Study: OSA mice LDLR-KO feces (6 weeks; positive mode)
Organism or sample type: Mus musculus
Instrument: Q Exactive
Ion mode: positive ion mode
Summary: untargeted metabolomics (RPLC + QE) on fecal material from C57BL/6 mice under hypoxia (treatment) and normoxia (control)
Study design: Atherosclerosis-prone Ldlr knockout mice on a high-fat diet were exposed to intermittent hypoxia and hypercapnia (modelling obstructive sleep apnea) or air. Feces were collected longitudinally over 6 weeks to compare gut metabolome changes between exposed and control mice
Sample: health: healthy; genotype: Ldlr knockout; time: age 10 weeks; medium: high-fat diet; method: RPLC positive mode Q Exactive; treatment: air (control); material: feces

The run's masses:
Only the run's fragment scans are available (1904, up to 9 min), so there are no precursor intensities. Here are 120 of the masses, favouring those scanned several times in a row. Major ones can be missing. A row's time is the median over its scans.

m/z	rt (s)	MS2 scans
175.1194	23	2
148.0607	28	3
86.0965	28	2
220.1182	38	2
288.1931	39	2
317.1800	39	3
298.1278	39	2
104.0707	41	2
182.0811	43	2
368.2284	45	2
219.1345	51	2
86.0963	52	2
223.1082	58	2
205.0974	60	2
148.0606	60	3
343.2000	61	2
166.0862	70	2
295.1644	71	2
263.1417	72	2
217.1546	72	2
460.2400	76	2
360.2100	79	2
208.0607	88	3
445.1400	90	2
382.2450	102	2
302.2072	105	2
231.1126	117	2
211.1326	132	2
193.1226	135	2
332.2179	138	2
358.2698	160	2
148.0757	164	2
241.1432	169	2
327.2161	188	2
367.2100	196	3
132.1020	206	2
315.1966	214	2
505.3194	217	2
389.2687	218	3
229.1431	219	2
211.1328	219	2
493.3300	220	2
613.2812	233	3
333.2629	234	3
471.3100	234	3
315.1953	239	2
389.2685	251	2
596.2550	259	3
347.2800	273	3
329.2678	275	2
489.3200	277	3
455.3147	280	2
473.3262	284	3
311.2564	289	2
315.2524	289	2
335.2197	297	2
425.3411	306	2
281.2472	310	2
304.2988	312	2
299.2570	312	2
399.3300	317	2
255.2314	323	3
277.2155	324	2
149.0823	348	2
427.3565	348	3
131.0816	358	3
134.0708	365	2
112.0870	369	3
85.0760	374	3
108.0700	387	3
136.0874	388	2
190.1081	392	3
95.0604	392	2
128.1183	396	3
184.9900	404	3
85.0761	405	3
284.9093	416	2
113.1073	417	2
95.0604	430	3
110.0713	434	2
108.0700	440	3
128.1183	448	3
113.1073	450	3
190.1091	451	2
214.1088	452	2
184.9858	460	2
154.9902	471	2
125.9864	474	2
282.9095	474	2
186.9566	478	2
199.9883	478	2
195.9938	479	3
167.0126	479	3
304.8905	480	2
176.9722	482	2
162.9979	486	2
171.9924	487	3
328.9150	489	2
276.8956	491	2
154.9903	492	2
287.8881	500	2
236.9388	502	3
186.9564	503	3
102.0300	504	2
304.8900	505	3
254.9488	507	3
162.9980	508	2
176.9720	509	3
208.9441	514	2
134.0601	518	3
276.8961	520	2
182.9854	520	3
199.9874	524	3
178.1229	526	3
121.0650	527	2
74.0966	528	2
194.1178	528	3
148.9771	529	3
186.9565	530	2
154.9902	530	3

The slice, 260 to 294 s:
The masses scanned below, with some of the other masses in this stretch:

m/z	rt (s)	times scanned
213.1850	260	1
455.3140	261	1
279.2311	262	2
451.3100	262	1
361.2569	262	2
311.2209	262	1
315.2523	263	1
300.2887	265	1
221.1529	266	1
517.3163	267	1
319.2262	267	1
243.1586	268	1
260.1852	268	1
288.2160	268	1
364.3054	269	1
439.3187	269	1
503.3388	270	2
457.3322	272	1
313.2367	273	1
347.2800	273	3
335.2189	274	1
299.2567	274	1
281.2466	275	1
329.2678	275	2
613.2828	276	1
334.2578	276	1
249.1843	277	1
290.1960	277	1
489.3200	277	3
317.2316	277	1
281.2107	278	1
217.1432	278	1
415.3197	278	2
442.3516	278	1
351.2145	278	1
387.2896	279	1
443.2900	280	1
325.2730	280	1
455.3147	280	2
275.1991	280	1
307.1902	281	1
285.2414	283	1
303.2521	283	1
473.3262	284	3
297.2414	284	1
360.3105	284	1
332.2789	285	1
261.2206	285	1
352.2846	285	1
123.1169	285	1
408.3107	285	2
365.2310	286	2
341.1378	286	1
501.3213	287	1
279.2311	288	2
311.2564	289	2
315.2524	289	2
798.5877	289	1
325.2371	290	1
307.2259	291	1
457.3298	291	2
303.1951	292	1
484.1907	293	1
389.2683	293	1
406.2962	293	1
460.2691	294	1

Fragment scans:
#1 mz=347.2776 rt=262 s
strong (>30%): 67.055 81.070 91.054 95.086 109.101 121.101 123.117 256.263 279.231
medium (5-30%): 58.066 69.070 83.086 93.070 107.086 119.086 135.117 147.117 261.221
Ion C19H39O5+, likely [M+H]+ of C19H38O5; structure open. (p = 0.98). Class: Fatty Acyls.
Assigned peaks:
m/z 67.055 C5H7+
m/z 69.070 C5H9+
m/z 81.070 C6H9+
m/z 83.086 C6H11+
m/z 91.054 C7H7+
m/z 93.070 C7H9+
m/z 95.086 C7H11+
m/z 107.086 C8H11+
m/z 109.101 C8H13+
m/z 119.086 C9H11+
m/z 123.117 C9H15+
m/z 135.117 C10H15+
m/z 147.117 C11H15+
m/z 261.221 C18H29O+
m/z 279.231 C18H31O2+

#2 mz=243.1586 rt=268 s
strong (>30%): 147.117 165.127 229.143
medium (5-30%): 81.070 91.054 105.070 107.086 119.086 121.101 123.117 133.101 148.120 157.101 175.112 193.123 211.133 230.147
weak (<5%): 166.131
Tentatively the lipid FA 12:2;O2 methyl ester (C13H22O4, [M+H]+). (p = 0.54).
Assigned peaks:
m/z 81.070 C6H9+ loss of C7H14O4
m/z 91.054 C7H7+
m/z 105.070 C8H9+
m/z 107.086 C8H11+ loss of C5H12O4
m/z 119.086 C9H11+
m/z 123.117 C9H15+ loss of C4H8O4
m/z 133.101 C10H13+
m/z 147.117 C11H15+
m/z 157.101 C12H13+
m/z 165.127 C11H17O+ loss of C2H6O3
m/z 175.112 C12H15O+
m/z 193.123 C12H17O2+
m/z 211.133 C12H19O3+ loss of CH4O
m/z 229.143 C12H21O4+ loss of CH2

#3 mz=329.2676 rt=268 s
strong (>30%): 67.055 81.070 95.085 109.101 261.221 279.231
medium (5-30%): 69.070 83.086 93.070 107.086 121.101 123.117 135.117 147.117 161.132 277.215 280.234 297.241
Comes out with scan 1, and the two masses fit one molecule, C19H38O5, as [M+H]+ there and [M+H-H2O]+ here. The ion is then C19H37O4+.
Assigned peaks:
m/z 81.070 C6H9+
m/z 83.086 C6H11+
m/z 93.070 C7H9+
m/z 95.085 C7H11+
m/z 107.086 C8H11+
m/z 109.101 C8H13+
m/z 123.117 C9H15+
m/z 135.117 C10H15+
m/z 147.117 C11H15+
m/z 161.132 C12H17+
m/z 261.221 C18H29O+
m/z 279.231 C18H31O2+

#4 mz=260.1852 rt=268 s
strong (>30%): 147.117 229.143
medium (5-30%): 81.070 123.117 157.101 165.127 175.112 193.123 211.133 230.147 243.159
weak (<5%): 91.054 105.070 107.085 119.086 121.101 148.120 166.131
Appears at about the same time as scan 2, and the two masses fit one molecule, C13H22O4, as [M+H]+ there and [M+NH4]+ here. That would make the ion C13H26NO4+.
Assigned peaks:
m/z 81.070 C6H9+ loss of C7H17NO4
m/z 105.070 C8H9+
m/z 119.086 C9H11+
m/z 123.117 C9H15+ loss of C4H11NO4
m/z 147.117 C11H15+
m/z 157.101 C12H13+
m/z 165.127 C11H17O+
m/z 175.112 C12H15O+
m/z 193.123 C12H17O2+
m/z 211.133 C12H19O3+
m/z 229.143 C12H21O4+ loss of CH5N
m/z 243.159 C13H23O4+ loss of NH3

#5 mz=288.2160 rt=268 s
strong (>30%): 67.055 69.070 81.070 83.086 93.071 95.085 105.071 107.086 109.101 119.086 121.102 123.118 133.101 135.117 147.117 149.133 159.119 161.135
Composition C15H30NO4+; not identified further. (p = 0.99).
Assigned peaks:
m/z 67.055 C5H7+
m/z 69.070 C5H9+
m/z 81.070 C6H9+
m/z 83.086 C6H11+
m/z 93.071 C7H9+
m/z 95.085 C7H11+ loss of C8H19NO4
m/z 105.071 C8H9+
m/z 107.086 C8H11+
m/z 109.101 C8H13+ loss of C7H17NO4
m/z 119.086 C9H11+
m/z 123.118 C9H15+ loss of C6H15NO4
m/z 133.101 C10H13+
m/z 135.117 C10H15+
m/z 147.117 C11H15+
m/z 149.133 C11H17+

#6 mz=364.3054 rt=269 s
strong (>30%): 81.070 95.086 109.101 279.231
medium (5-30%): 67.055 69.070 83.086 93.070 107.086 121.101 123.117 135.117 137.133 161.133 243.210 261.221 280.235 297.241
Comes out with scan 1, and together they fit one molecule, C19H38O5, as [M+H]+ there and [M+NH4]+ here. So this ion is probably C19H42NO5+.
Assigned peaks:
m/z 67.055 C5H7+
m/z 69.070 C5H9+
m/z 81.070 C6H9+
m/z 83.086 C6H11+
m/z 93.070 C7H9+
m/z 95.086 C7H11+
m/z 107.086 C8H11+
m/z 109.101 C8H13+
m/z 123.117 C9H15+
m/z 135.117 C10H15+
m/z 137.133 C10H17+
m/z 161.133 C12H17+
m/z 261.221 C18H29O+
m/z 279.231 C18H31O2+
m/z 297.241 C18H33O3+

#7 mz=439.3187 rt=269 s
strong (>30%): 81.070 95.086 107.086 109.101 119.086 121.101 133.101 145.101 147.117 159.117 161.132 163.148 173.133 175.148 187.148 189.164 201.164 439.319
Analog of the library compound (CC(=CCCC(C)C1CCC2(C)C3=CCC4C(C)(C)C(=O)CCC4(C)C3CCC12C)C(=O)O); mass difference -16.0313, -CH4. 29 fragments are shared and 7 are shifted. Likely C29H42O3, observed as [M+H]+. Treat the relationship as a lead only.
Assigned peaks:
m/z 81.070 C6H9+
m/z 95.086 C7H11+
m/z 107.086 C8H11+
m/z 109.101 C8H13+
m/z 119.086 C9H11+
m/z 133.101 C10H13+
m/z 145.101 C11H13+
m/z 147.117 C11H15+
m/z 159.117 C12H15+
m/z 161.132 C12H17+
m/z 163.148 C12H19+
m/z 173.133 C13H17+
m/z 175.148 C13H19+
m/z 187.148 C14H19+
m/z 189.164 C14H21+
m/z 201.164 C15H21+
m/z 439.319 C29H43O3+ precursor

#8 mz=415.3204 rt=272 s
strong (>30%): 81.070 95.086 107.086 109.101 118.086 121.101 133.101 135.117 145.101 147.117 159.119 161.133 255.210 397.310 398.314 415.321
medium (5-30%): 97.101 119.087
[M+H-2H2O]+ of C27H46O5; a weak lead is CC(CCCC(C)C1C(O)CC2C3C(O)CC4CC(O)CCC4(C)C3CCC21C)C(=O)O or something close to it. (p = 0.50).
Assigned peaks:
m/z 81.070 C6H9+
m/z 95.086 C7H11+
m/z 97.101 C7H13+
m/z 107.086 C8H11+
m/z 109.101 C8H13+
m/z 133.101 C10H13+
m/z 135.117 C10H15+
m/z 145.101 C11H13+
m/z 147.117 C11H15+
m/z 161.133 C12H17+
m/z 255.210 C19H27+ loss of C8H16O3
m/z 397.310 C27H41O2+ loss of H2O
m/z 415.321 C27H43O3+ precursor
Candidates for C27H46O5 [M+H-2H2O]+, with the chance of each:
CC(CCCC(C)C1C(O)CC2C3C(O)CC4CC(O)CCC4(C)C3CCC21C)C(=O)O: 0.40
trihydroxycholestanoic acid, CC(CCCC(C)C1CCC2C3C(O)CC4CC(O)CCC4(C)C3CC(O)C12C)C(=O)O: 0.11
CC(CCCC(C)C1CC(O)C2C3C(O)CC4CC(O)CCC4(C)C3CCC12C)C(=O)O: 0.05
1beta,3alpha,7alpha-trihydroxy-5beta-cholestan-26-oic acid, CC(CCCC(C)C1CCC2C3C(O)CC4CC(O)CC(O)C4(C)C3CCC12C)C(=O)O: 0.03
not listed: 0.41

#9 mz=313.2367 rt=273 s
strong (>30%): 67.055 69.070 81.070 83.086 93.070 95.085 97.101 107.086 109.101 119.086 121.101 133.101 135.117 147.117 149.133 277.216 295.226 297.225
Tentatively the lipid FA 18:1;O3 (C18H34O5, [M+H-H2O]+). (p = 0.50).
Assigned peaks:
m/z 67.055 C5H7+
m/z 69.070 C5H9+
m/z 81.070 C6H9+
m/z 83.086 C6H11+
m/z 93.070 C7H9+
m/z 95.085 C7H11+
m/z 97.101 C7H13+
m/z 107.086 C8H11+
m/z 109.101 C8H13+
m/z 119.086 C9H11+
m/z 133.101 C10H13+
m/z 135.117 C10H15+ loss of C8H18O4
m/z 147.117 C11H15+
m/z 149.133 C11H17+ loss of C7H16O4
m/z 277.216 C18H29O2+ loss of 2 H2O
m/z 295.226 C18H31O3+ loss of H2O

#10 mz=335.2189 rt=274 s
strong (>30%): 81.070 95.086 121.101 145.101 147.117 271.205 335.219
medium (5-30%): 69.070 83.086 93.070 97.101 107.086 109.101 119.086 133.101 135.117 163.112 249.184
Ion C20H31O4+, likely [M+H]+ of C20H30O4; structure open. (p = 0.92).
Assigned peaks:
m/z 69.070 C5H9+
m/z 81.070 C6H9+
m/z 83.086 C6H11+
m/z 93.070 C7H9+
m/z 95.086 C7H11+
m/z 97.101 C7H13+
m/z 107.086 C8H11+
m/z 109.101 C8H13+
m/z 119.086 C9H11+
m/z 133.101 C10H13+
m/z 135.117 C10H15+
m/z 145.101 C11H13+ loss of C9H18O4
m/z 147.117 C11H15+ loss of C9H16O4
m/z 163.112 C11H15O+ loss of C9H16O3
m/z 249.184 C16H25O2+ loss of C4H6O2
m/z 271.205 C19H27O+ loss of CH2O2 + H2O
m/z 335.219 C20H31O4+ precursor
Candidates for C20H30O4 [M+H]+, with the chance of each:
C=CC1(C)CC(O)C2(CCC3C(C)(C(=O)O)CCCC3(C)C2=O)C1: 0.13
CC1(C(=O)O)CCCC2(C)C3CCC4CC3(CCC12)CC4C(=O)O: 0.06
CC(C)C1=CC23CCC4C(C)(C(=O)O)CCCC4(C)C2CC1OO3: 0.05
CC1C(=O)C23CCC4C(C)(C(=O)O)CCCC4(C)C2(O)CCC1C3: 0.04
Agathic acid, C=C1CCC2C(C)(C(=O)O)CCCC2(C)C1CCC(C)=CC(=O)O: 0.03
not listed: 0.69

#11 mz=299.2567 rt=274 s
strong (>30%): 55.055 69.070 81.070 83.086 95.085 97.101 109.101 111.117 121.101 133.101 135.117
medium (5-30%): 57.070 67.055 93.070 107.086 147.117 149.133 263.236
Composition C18H35O3+; not identified further. (p = 1.00).
Assigned peaks:
m/z 55.055 C4H7+
m/z 57.070 C4H9+
m/z 67.055 C5H7+
m/z 69.070 C5H9+
m/z 81.070 C6H9+
m/z 83.086 C6H11+
m/z 93.070 C7H9+
m/z 95.085 C7H11+
m/z 97.101 C7H13+
m/z 107.086 C8H11+
m/z 109.101 C8H13+ loss of C10H22O3
m/z 111.117 C8H15+ loss of C10H20O3
m/z 133.101 C10H13+
m/z 135.117 C10H15+
m/z 147.117 C11H15+
m/z 149.133 C11H17+
m/z 263.236 C18H31O+ loss of 2 H2O

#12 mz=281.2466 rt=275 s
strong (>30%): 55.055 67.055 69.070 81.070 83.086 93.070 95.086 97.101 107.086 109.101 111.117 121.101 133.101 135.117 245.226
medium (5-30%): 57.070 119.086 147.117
Composition C18H33O2+; not identified further. (p = 1.00). Class: Fatty Acyls.
Assigned peaks:
m/z 55.055 C4H7+
m/z 57.070 C4H9+
m/z 67.055 C5H7+
m/z 69.070 C5H9+
m/z 81.070 C6H9+
m/z 83.086 C6H11+ loss of C12H22O2
m/z 93.070 C7H9+ loss of C11H24O2
m/z 95.086 C7H11+ loss of C11H22O2
m/z 97.101 C7H13+ loss of C11H20O2
m/z 107.086 C8H11+ loss of C10H22O2
m/z 109.101 C8H13+ loss of C10H20O2
m/z 111.117 C8H15+ loss of C10H18O2
m/z 119.086 C9H11+
m/z 133.101 C10H13+
m/z 135.117 C10H15+ loss of C8H18O2
m/z 147.117 C11H15+
m/z 245.226 C18H29+ loss of 2 H2O

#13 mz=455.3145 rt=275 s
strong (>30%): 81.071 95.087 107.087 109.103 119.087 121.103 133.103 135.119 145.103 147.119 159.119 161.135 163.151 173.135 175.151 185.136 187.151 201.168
Composition C29H43O4+; not identified further. This ion alone may not settle the call. Much of the strong signal is not assigned to this ion.

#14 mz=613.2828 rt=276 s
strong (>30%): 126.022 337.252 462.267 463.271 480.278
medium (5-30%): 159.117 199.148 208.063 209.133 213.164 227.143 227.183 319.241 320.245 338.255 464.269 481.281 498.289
[M+NH4]+ of C26H45NO10S2; a weak lead is 3-Sulfocholyltaurine, CC(CCC(=O)NCCS(=O)(=O)O)C1CCC2C3C(O)CC4CC(OS(=O)(=O)O)CCC4(C)C3CC(O)C12C or something close to it. (p = 0.52). Class: Steroids and steroid derivatives.
Assigned peaks:
m/z 126.022 C2H8NO3S+
m/z 159.117 C12H15+
m/z 199.148 C15H19+
m/z 208.063 C7H14NO4S+
m/z 213.164 C16H21+
m/z 227.143 C16H19O+
m/z 227.183 C14H27S+
m/z 498.289 C23H48NO6S2+ loss of C3HNO4
Candidates for C26H45NO10S2 [M+NH4]+, with the chance of each:
3-Sulfocholyltaurine, CC(CCC(=O)NCCS(=O)(=O)O)C1CCC2C3C(O)CC4CC(OS(=O)(=O)O)CCC4(C)C3CC(O)C12C: 0.28
CC(CCC(=O)NCCS(=O)(=O)O)C1CCC2C3C(OS(=O)(=O)O)CC4CC(O)CCC4(C)C3CC(O)C12C: 0.14
CC(CCC(=O)NCCS(=O)(=O)O)C1CCC2C3C(O)CC4CC(O)CCC4(C)C3CC(OS(=O)(=O)O)C12C (in silico): 0.03
not listed: 0.55

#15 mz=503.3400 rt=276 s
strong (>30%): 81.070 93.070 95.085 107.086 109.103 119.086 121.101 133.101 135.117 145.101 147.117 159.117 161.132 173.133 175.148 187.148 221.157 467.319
Neutral losses: 2 H2O to 467.319. Fragments with one fitting formula: 161.132 C12H17+, 159.117 C12H15+, 147.117 C11H15+, 145.101 C11H13+, 135.117 C10H15+, 133.101 C10H13+, 119.086 C9H11+, 109.103 C8H13+, 107.086 C8H11+, 95.085 C7H11+, 93.070 C7H9+, 81.070 C6H9+. No formula scored well. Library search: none.

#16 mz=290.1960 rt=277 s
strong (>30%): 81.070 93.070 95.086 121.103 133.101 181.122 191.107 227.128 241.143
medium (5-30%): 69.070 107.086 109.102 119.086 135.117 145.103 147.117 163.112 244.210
Ranked ion formulas (unconfirmed): C14H28NO5+, score 0.54. If C14H28NO5+: assigned ions: 241.143 C13H21O4+, 227.128 C12H19O4+, 191.107 C12H15O2+, 181.122 C11H17O2+, 163.112 C11H15O+, 147.117 C11H15+, 135.117 C10H15+, 133.101 C10H13+, 119.086 C9H11+, 109.102 C8H13+, 107.086 C8H11+, 95.086 C7H11+, 93.070 C7H9+, 81.070 C6H9+, 69.070 C5H9+. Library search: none.

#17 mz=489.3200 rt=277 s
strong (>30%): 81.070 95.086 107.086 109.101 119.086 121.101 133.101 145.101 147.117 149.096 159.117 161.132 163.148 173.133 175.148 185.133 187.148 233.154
Fragments with one fitting formula: 173.133 C13H17+, 161.132 C12H17+, 159.117 C12H15+, 147.117 C11H15+, 145.101 C11H13+, 133.101 C10H13+, 119.086 C9H11+, 109.101 C8H13+, 107.086 C8H11+, 95.086 C7H11+, 81.070 C6H9+. No formula scored well. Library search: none.

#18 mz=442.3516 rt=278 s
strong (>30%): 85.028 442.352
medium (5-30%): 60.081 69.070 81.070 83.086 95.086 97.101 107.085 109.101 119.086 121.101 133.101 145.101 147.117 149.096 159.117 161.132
CAR 18:1;O, C25H47NO5, [M+H]+; acylcarnitine by its class-specific fragments. The places of the oxygens and of any double bond are not determined.
Assigned peaks:
m/z 60.081 C3H10N+
m/z 69.070 C5H9+
m/z 81.070 C6H9+
m/z 83.086 C6H11+
m/z 85.028 C4H5O2+
m/z 95.086 C7H11+
m/z 97.101 C7H13+
m/z 107.085 C8H11+
m/z 109.101 C8H13+
m/z 119.086 C9H11+
m/z 133.101 C10H13+
m/z 145.101 C11H13+
m/z 147.117 C11H15+
m/z 149.096 C10H13O+
m/z 159.117 C12H15+
m/z 161.132 C12H17+
m/z 442.352 C25H48NO5+ precursor

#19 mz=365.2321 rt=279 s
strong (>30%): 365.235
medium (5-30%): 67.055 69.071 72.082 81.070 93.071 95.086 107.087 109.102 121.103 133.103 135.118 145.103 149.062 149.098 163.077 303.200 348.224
Fragments with one fitting formula: 109.102 C8H13+, 107.087 C8H11+, 95.086 C7H11+, 93.071 C7H9+, 81.070 C6H9+, 72.082 C4H10N+, 69.071 C5H9+, 67.055 C5H7+. No formula scored well. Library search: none.

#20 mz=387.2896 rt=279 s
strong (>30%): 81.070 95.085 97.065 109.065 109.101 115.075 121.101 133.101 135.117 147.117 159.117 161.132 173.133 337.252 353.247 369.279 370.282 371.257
Composition C25H39O3+; not identified further. (p = 1.00). Class: Steroids and steroid derivatives.
Assigned peaks:
m/z 81.070 C6H9+
m/z 95.085 C7H11+
m/z 97.065 C6H9O+
m/z 109.065 C7H9O+
m/z 109.101 C8H13+
m/z 115.075 C6H11O2+
m/z 133.101 C10H13+
m/z 135.117 C10H15+
m/z 147.117 C11H15+
m/z 159.117 C12H15+
m/z 161.132 C12H17+
m/z 173.133 C13H17+
m/z 337.252 C24H33O+
m/z 353.247 C24H33O2+
m/z 369.279 C25H37O2+ loss of H2O
m/z 371.257 C24H35O3+ loss of CH4

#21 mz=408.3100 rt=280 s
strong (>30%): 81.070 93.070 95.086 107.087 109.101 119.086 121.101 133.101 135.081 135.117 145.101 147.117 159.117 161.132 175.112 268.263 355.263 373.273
Composition C24H42NO4+; not identified further. (p = 1.00).
Assigned peaks:
m/z 81.070 C6H9+
m/z 93.070 C7H9+
m/z 95.086 C7H11+
m/z 107.087 C8H11+
m/z 109.101 C8H13+
m/z 119.086 C9H11+
m/z 133.101 C10H13+
m/z 135.081 C9H11O+
m/z 135.117 C10H15+
m/z 145.101 C11H13+
m/z 147.117 C11H15+
m/z 159.117 C12H15+
m/z 161.132 C12H17+
m/z 175.112 C12H15O+
m/z 268.263 C17H34NO+ loss of C7H8O3
m/z 355.263 C24H35O2+ loss of 2 H2O + NH3
m/z 373.273 C24H37O3+ loss of H2O + NH3

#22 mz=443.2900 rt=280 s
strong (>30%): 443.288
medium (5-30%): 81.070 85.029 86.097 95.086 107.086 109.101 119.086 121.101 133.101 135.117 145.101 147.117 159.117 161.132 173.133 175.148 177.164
Fragments with one fitting formula: 173.133 C13H17+, 161.132 C12H17+, 159.117 C12H15+, 147.117 C11H15+, 145.101 C11H13+, 135.117 C10H15+, 133.101 C10H13+, 119.086 C9H11+, 109.101 C8H13+, 107.086 C8H11+, 95.086 C7H11+, 86.097 C5H12N+, 85.029 C4H5O2+, 81.070 C6H9+. Ranked ion formulas (unconfirmed): C26H39N2O4+, score 0.16. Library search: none.

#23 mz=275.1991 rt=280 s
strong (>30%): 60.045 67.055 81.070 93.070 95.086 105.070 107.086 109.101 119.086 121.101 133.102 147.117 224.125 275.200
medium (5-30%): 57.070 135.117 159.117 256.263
Composition C18H27O2+; not identified further. Possibly formed in the source. (p = 1.00).
Assigned peaks:
m/z 57.070 C4H9+
m/z 67.055 C5H7+
m/z 81.070 C6H9+ loss of C12H18O2
m/z 93.070 C7H9+ loss of C11H18O2
m/z 95.086 C7H11+ loss of C11H16O2
m/z 105.070 C8H9+ loss of C10H18O2
m/z 107.086 C8H11+ loss of C10H16O2
m/z 109.101 C8H13+ loss of C10H14O2
m/z 119.086 C9H11+ loss of C9H16O2
m/z 133.102 C10H13+ loss of C8H14O2
m/z 135.117 C10H15+ loss of C8H12O2
m/z 147.117 C11H15+ loss of C7H12O2
m/z 159.117 C12H15+ loss of C6H12O2
m/z 275.200 C18H27O2+ precursor

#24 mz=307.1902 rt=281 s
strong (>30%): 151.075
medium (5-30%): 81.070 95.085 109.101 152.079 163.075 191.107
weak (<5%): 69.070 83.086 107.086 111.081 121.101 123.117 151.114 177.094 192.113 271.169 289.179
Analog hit: 5'-Carboxy-alpha-chromanol | Cc1c(C)c2c(c(C)c1O)CCC(C)(CCCC(C)C(=O)O)O2 | [M+H]+ | delta -14.0157 | -CH2. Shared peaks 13, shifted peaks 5. Ion C18H27O4+, neutral C18H26O4. The scaffold is a hypothesis.
Assigned peaks:
m/z 69.070 C5H9+
m/z 81.070 C6H9+
m/z 83.086 C6H11+
m/z 95.085 C7H11+
m/z 107.086 C8H11+
m/z 109.101 C8H13+ loss of C10H14O4
m/z 123.117 C9H15+ loss of C9H12O4
m/z 151.075 C9H11O2+ loss of C9H16O2
m/z 163.075 C10H11O2+ loss of C8H16O2
m/z 191.107 C12H15O2+ loss of C6H12O2
m/z 289.179 C18H25O3+ loss of H2O

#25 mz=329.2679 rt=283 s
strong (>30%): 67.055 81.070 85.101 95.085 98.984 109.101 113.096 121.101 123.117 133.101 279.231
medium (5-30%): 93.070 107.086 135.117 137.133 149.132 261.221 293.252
This mass peaks at the same time as that of scan 1, and the two masses fit one molecule, C19H38O5, as [M+H]+ there and [M+H-H2O]+ here. From this scan alone: Tentatively the lipid FA 18:1;O2 methyl ester (C19H36O4, [M+H]+). (p = 0.57).
Assigned peaks:
m/z 67.055 C5H7+
m/z 81.070 C6H9+
m/z 85.101 C6H13+
m/z 93.070 C7H9+
m/z 95.085 C7H11+
m/z 107.086 C8H11+
m/z 109.101 C8H13+
m/z 113.096 C7H13O+
m/z 123.117 C9H15+
m/z 133.101 C10H13+
m/z 135.117 C10H15+
m/z 137.133 C10H17+ loss of C9H20O4
m/z 149.132 C11H17+
m/z 261.221 C18H29O+
m/z 279.231 C18H31O2+

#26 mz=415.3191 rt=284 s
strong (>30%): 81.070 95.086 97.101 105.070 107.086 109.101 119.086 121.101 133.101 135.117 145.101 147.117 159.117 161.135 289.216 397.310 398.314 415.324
Composition C27H43O3+; not identified further. (p = 1.00). Class: Steroids and steroid derivatives.
Assigned peaks:
m/z 81.070 C6H9+
m/z 95.086 C7H11+
m/z 97.101 C7H13+
m/z 105.070 C8H9+
m/z 107.086 C8H11+
m/z 109.101 C8H13+
m/z 119.086 C9H11+
m/z 133.101 C10H13+
m/z 135.117 C10H15+
m/z 145.101 C11H13+
m/z 147.117 C11H15+
m/z 159.117 C12H15+
m/z 289.216 C19H29O2+ loss of C8H14O
m/z 397.310 C27H41O2+ loss of H2O
m/z 415.324 C27H43O3+ precursor

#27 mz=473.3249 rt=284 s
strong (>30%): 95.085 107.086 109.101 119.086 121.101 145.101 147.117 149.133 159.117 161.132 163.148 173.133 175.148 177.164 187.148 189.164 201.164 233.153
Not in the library, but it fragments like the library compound (C=C(C)C1CCC2(C(=O)O)CCC3(C)C(CCC4C5(C)CCC(=O)C(C)(C)C5C(O)CC43C)C12) offset by +1.9793 = +O -CH2. (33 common, 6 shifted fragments) Formula C29H44O5, [M+H]+. Treat the relationship as a lead only.
Assigned peaks:
m/z 95.085 C7H11+
m/z 107.086 C8H11+
m/z 109.101 C8H13+
m/z 119.086 C9H11+
m/z 145.101 C11H13+
m/z 147.117 C11H15+
m/z 149.133 C11H17+
m/z 159.117 C12H15+
m/z 161.132 C12H17+
m/z 163.148 C12H19+
m/z 173.133 C13H17+
m/z 175.148 C13H19+
m/z 177.164 C13H21+
m/z 187.148 C14H19+
m/z 189.164 C14H21+
m/z 201.164 C15H21+
m/z 233.153 C15H21O2+

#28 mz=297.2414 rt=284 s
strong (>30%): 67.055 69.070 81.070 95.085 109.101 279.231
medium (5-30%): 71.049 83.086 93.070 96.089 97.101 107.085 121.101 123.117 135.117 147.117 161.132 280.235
Composition C18H33O3+; not identified further. (p = 1.00).
Assigned peaks:
m/z 67.055 C5H7+
m/z 69.070 C5H9+
m/z 71.049 C4H7O+
m/z 81.070 C6H9+
m/z 83.086 C6H11+
m/z 93.070 C7H9+
m/z 95.085 C7H11+
m/z 97.101 C7H13+
m/z 107.085 C8H11+ loss of C10H22O3
m/z 109.101 C8H13+ loss of C10H20O3
m/z 123.117 C9H15+ loss of C9H18O3
m/z 135.117 C10H15+ loss of C8H18O3
m/z 147.117 C11H15+
m/z 161.132 C12H17+
m/z 279.231 C18H31O2+ loss of H2O

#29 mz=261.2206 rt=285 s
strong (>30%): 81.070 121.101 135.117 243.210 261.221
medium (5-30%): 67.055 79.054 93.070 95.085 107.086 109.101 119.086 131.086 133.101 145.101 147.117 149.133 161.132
Composition C18H29O+; not identified further. (p = 1.00).
Assigned peaks:
m/z 67.055 C5H7+ loss of C13H22O
m/z 79.054 C6H7+ loss of C12H22O
m/z 81.070 C6H9+ loss of C12H20O
m/z 93.070 C7H9+ loss of C11H20O
m/z 95.085 C7H11+ loss of C11H18O
m/z 107.086 C8H11+ loss of C10H18O
m/z 109.101 C8H13+ loss of C10H16O
m/z 119.086 C9H11+ loss of C9H18O
m/z 131.086 C10H11+ loss of C8H18O
m/z 133.101 C10H13+ loss of C8H16O
m/z 135.117 C10H15+ loss of C8H14O
m/z 145.101 C11H13+ loss of C7H16O
m/z 147.117 C11H15+ loss of C7H14O
m/z 149.133 C11H17+ loss of C7H12O
m/z 161.132 C12H17+ loss of C6H12O
m/z 243.210 C18H27+ loss of H2O
m/z 261.221 C18H29O+ precursor

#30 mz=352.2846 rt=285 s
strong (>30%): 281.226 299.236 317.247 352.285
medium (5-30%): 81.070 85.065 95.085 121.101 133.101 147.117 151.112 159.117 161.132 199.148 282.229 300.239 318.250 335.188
Composition C21H38NO3+; not identified further. (p = 1.00). Class: Steroids and steroid derivatives.
Assigned peaks:
m/z 81.070 C6H9+
m/z 85.065 C5H9O+
m/z 95.085 C7H11+
m/z 133.101 C10H13+
m/z 147.117 C11H15+
m/z 151.112 C10H15O+
m/z 159.117 C12H15+
m/z 161.132 C12H17+ loss of C9H21NO3
m/z 281.226 C21H29+
m/z 299.236 C21H31O+ loss of 2 H2O + NH3
m/z 317.247 C21H33O2+ loss of H2O + NH3
m/z 352.285 C21H38NO3+ precursor

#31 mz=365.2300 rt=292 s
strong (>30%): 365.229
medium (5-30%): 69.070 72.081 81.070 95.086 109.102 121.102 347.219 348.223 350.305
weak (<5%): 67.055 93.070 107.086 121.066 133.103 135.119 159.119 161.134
Neutral losses: H2O to 347.219. Fragments with one fitting formula: 109.102 C8H13+, 107.086 C8H11+, 95.086 C7H11+, 93.070 C7H9+, 81.070 C6H9+, 72.081 C4H10N+, 69.070 C5H9+, 67.055 C5H7+. No formula scored well. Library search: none.

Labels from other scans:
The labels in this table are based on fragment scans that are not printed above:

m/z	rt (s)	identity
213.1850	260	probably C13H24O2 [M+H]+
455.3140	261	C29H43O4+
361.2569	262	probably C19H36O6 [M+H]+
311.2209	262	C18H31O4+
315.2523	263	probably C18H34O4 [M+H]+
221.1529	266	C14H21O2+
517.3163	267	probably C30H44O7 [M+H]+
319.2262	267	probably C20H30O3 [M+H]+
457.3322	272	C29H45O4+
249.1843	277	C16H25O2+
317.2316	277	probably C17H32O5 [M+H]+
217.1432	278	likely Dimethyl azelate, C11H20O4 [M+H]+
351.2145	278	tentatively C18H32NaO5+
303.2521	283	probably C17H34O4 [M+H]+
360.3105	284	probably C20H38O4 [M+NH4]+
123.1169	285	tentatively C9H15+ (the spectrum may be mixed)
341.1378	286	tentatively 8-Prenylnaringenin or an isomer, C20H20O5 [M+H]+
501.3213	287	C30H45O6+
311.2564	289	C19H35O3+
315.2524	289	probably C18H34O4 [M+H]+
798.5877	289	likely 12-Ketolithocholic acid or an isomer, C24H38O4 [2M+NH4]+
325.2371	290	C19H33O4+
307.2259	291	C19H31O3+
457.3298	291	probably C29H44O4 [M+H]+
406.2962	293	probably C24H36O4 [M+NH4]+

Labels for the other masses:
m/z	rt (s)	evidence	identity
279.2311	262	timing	probably [M+H-2H2O]+ of the molecule that gives 315.2523 (C18H34O4)
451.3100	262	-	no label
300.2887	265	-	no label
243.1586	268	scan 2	tentatively FA 12:2;O2 methyl ester, C13H22O4 [M+H]+
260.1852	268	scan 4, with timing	probably [M+NH4]+ of the molecule that gives 243.1586 (tentatively FA 12:2;O2 methyl ester)
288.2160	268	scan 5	C15H30NO4+
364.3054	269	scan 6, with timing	probably [M+NH4]+ of the molecule that gives 347.2800 (C19H38O5)
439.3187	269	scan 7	probably C29H42O3 [M+H]+
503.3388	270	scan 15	no label
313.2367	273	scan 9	tentatively FA 18:1;O3, C18H34O5 [M+H-H2O]+
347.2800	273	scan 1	probably C19H38O5 [M+H]+
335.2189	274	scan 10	probably C20H30O4 [M+H]+
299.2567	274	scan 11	C18H35O3+
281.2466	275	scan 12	C18H33O2+
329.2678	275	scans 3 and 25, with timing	tentatively FA 18:1;O2 methyl ester, C19H36O4 [M+H]+, though it may just be [M+H-H2O]+ of the molecule that gives 347.2800 (C19H38O5)
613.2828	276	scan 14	tentatively 3-Sulfocholyltaurine or an isomer, C26H45NO10S2 [M+NH4]+
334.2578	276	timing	probably [M+NH4]+ of the molecule that gives 317.2316 (C17H32O5)
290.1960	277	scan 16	no label
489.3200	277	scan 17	no label
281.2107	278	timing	probably [M+H-2H2O]+ of the molecule that gives 317.2316 (C17H32O5)
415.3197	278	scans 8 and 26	tentatively CC(CCCC(C)C1C(O)CC2C3C(O)CC4CC(O)CCC4(C)C3CCC21C)C(=O)O or an isomer, C27H46O5 [M+H-2H2O]+
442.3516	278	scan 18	CAR 18:1;O, C25H47NO5 [M+H]+
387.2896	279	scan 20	C25H39O3+
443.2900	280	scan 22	no label
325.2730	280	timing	probably [M+H-H2O]+ of the molecule that gives 360.3105 (C20H38O4)
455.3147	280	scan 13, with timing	probably [M+H-H2O]+ of the molecule that gives 473.3262 (C29H44O5)
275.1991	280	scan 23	C18H27O2+
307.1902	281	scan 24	probably C18H26O4 [M+H]+
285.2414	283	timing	probably [M+H-H2O]+ of the molecule that gives 303.2521 (C17H34O4)
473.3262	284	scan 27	probably C29H44O5 [M+H]+
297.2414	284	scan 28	C18H33O3+
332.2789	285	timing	probably [M+NH4]+ of the molecule that gives 315.2524 (C18H34O4)
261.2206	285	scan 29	C18H29O+
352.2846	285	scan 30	C21H38NO3+
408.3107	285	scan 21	C24H42NO4+
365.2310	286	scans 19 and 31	no label
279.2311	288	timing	probably [M+H-2H2O]+ of the molecule that gives 315.2524 (C18H34O4)
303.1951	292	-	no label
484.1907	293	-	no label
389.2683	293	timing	probably [M+H]+ of the molecule that gives 406.2962 (C24H36O4)
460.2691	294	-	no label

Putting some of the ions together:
- At 263 s, 2 masses probably come from one molecule, C18H34O4: 315.2523 [M+H]+ and 279.2311 [M+H-2H2O]+.
- At 268 s, 2 masses probably come from one molecule, tentatively FA 12:2;O2 methyl ester (C13H22O4): 243.1586 [M+H]+ and 260.1852 [M+NH4]+.
- At 273 s, 2 masses probably come from one molecule, C19H38O5: 347.2800 [M+H]+ and 364.3054 [M+NH4]+.
- At 277 s, 3 masses probably come from one molecule, C17H32O5: 317.2316 [M+H]+, 334.2578 [M+NH4]+ and 281.2107 [M+H-2H2O]+.
- At 283 s, 2 masses probably come from one molecule, C17H34O4: 303.2521 [M+H]+ and 285.2414 [M+H-H2O]+.
- At 284 s, 2 masses probably come from one molecule, C29H44O5: 473.3262 [M+H]+ and 455.3147 [M+H-H2O]+.
- At 284 s, 2 masses probably come from one molecule, C20H38O4: 360.3105 [M+NH4]+ and 325.2730 [M+H-H2O]+.
- At 289 s, 3 masses probably come from one molecule, C18H34O4: 315.2524 [M+H]+, 332.2789 [M+NH4]+ and 279.2311 [M+H-2H2O]+.
- At 293 s, 2 masses probably come from one molecule, C24H36O4: 406.2962 [M+NH4]+ and 389.2683 [M+H]+.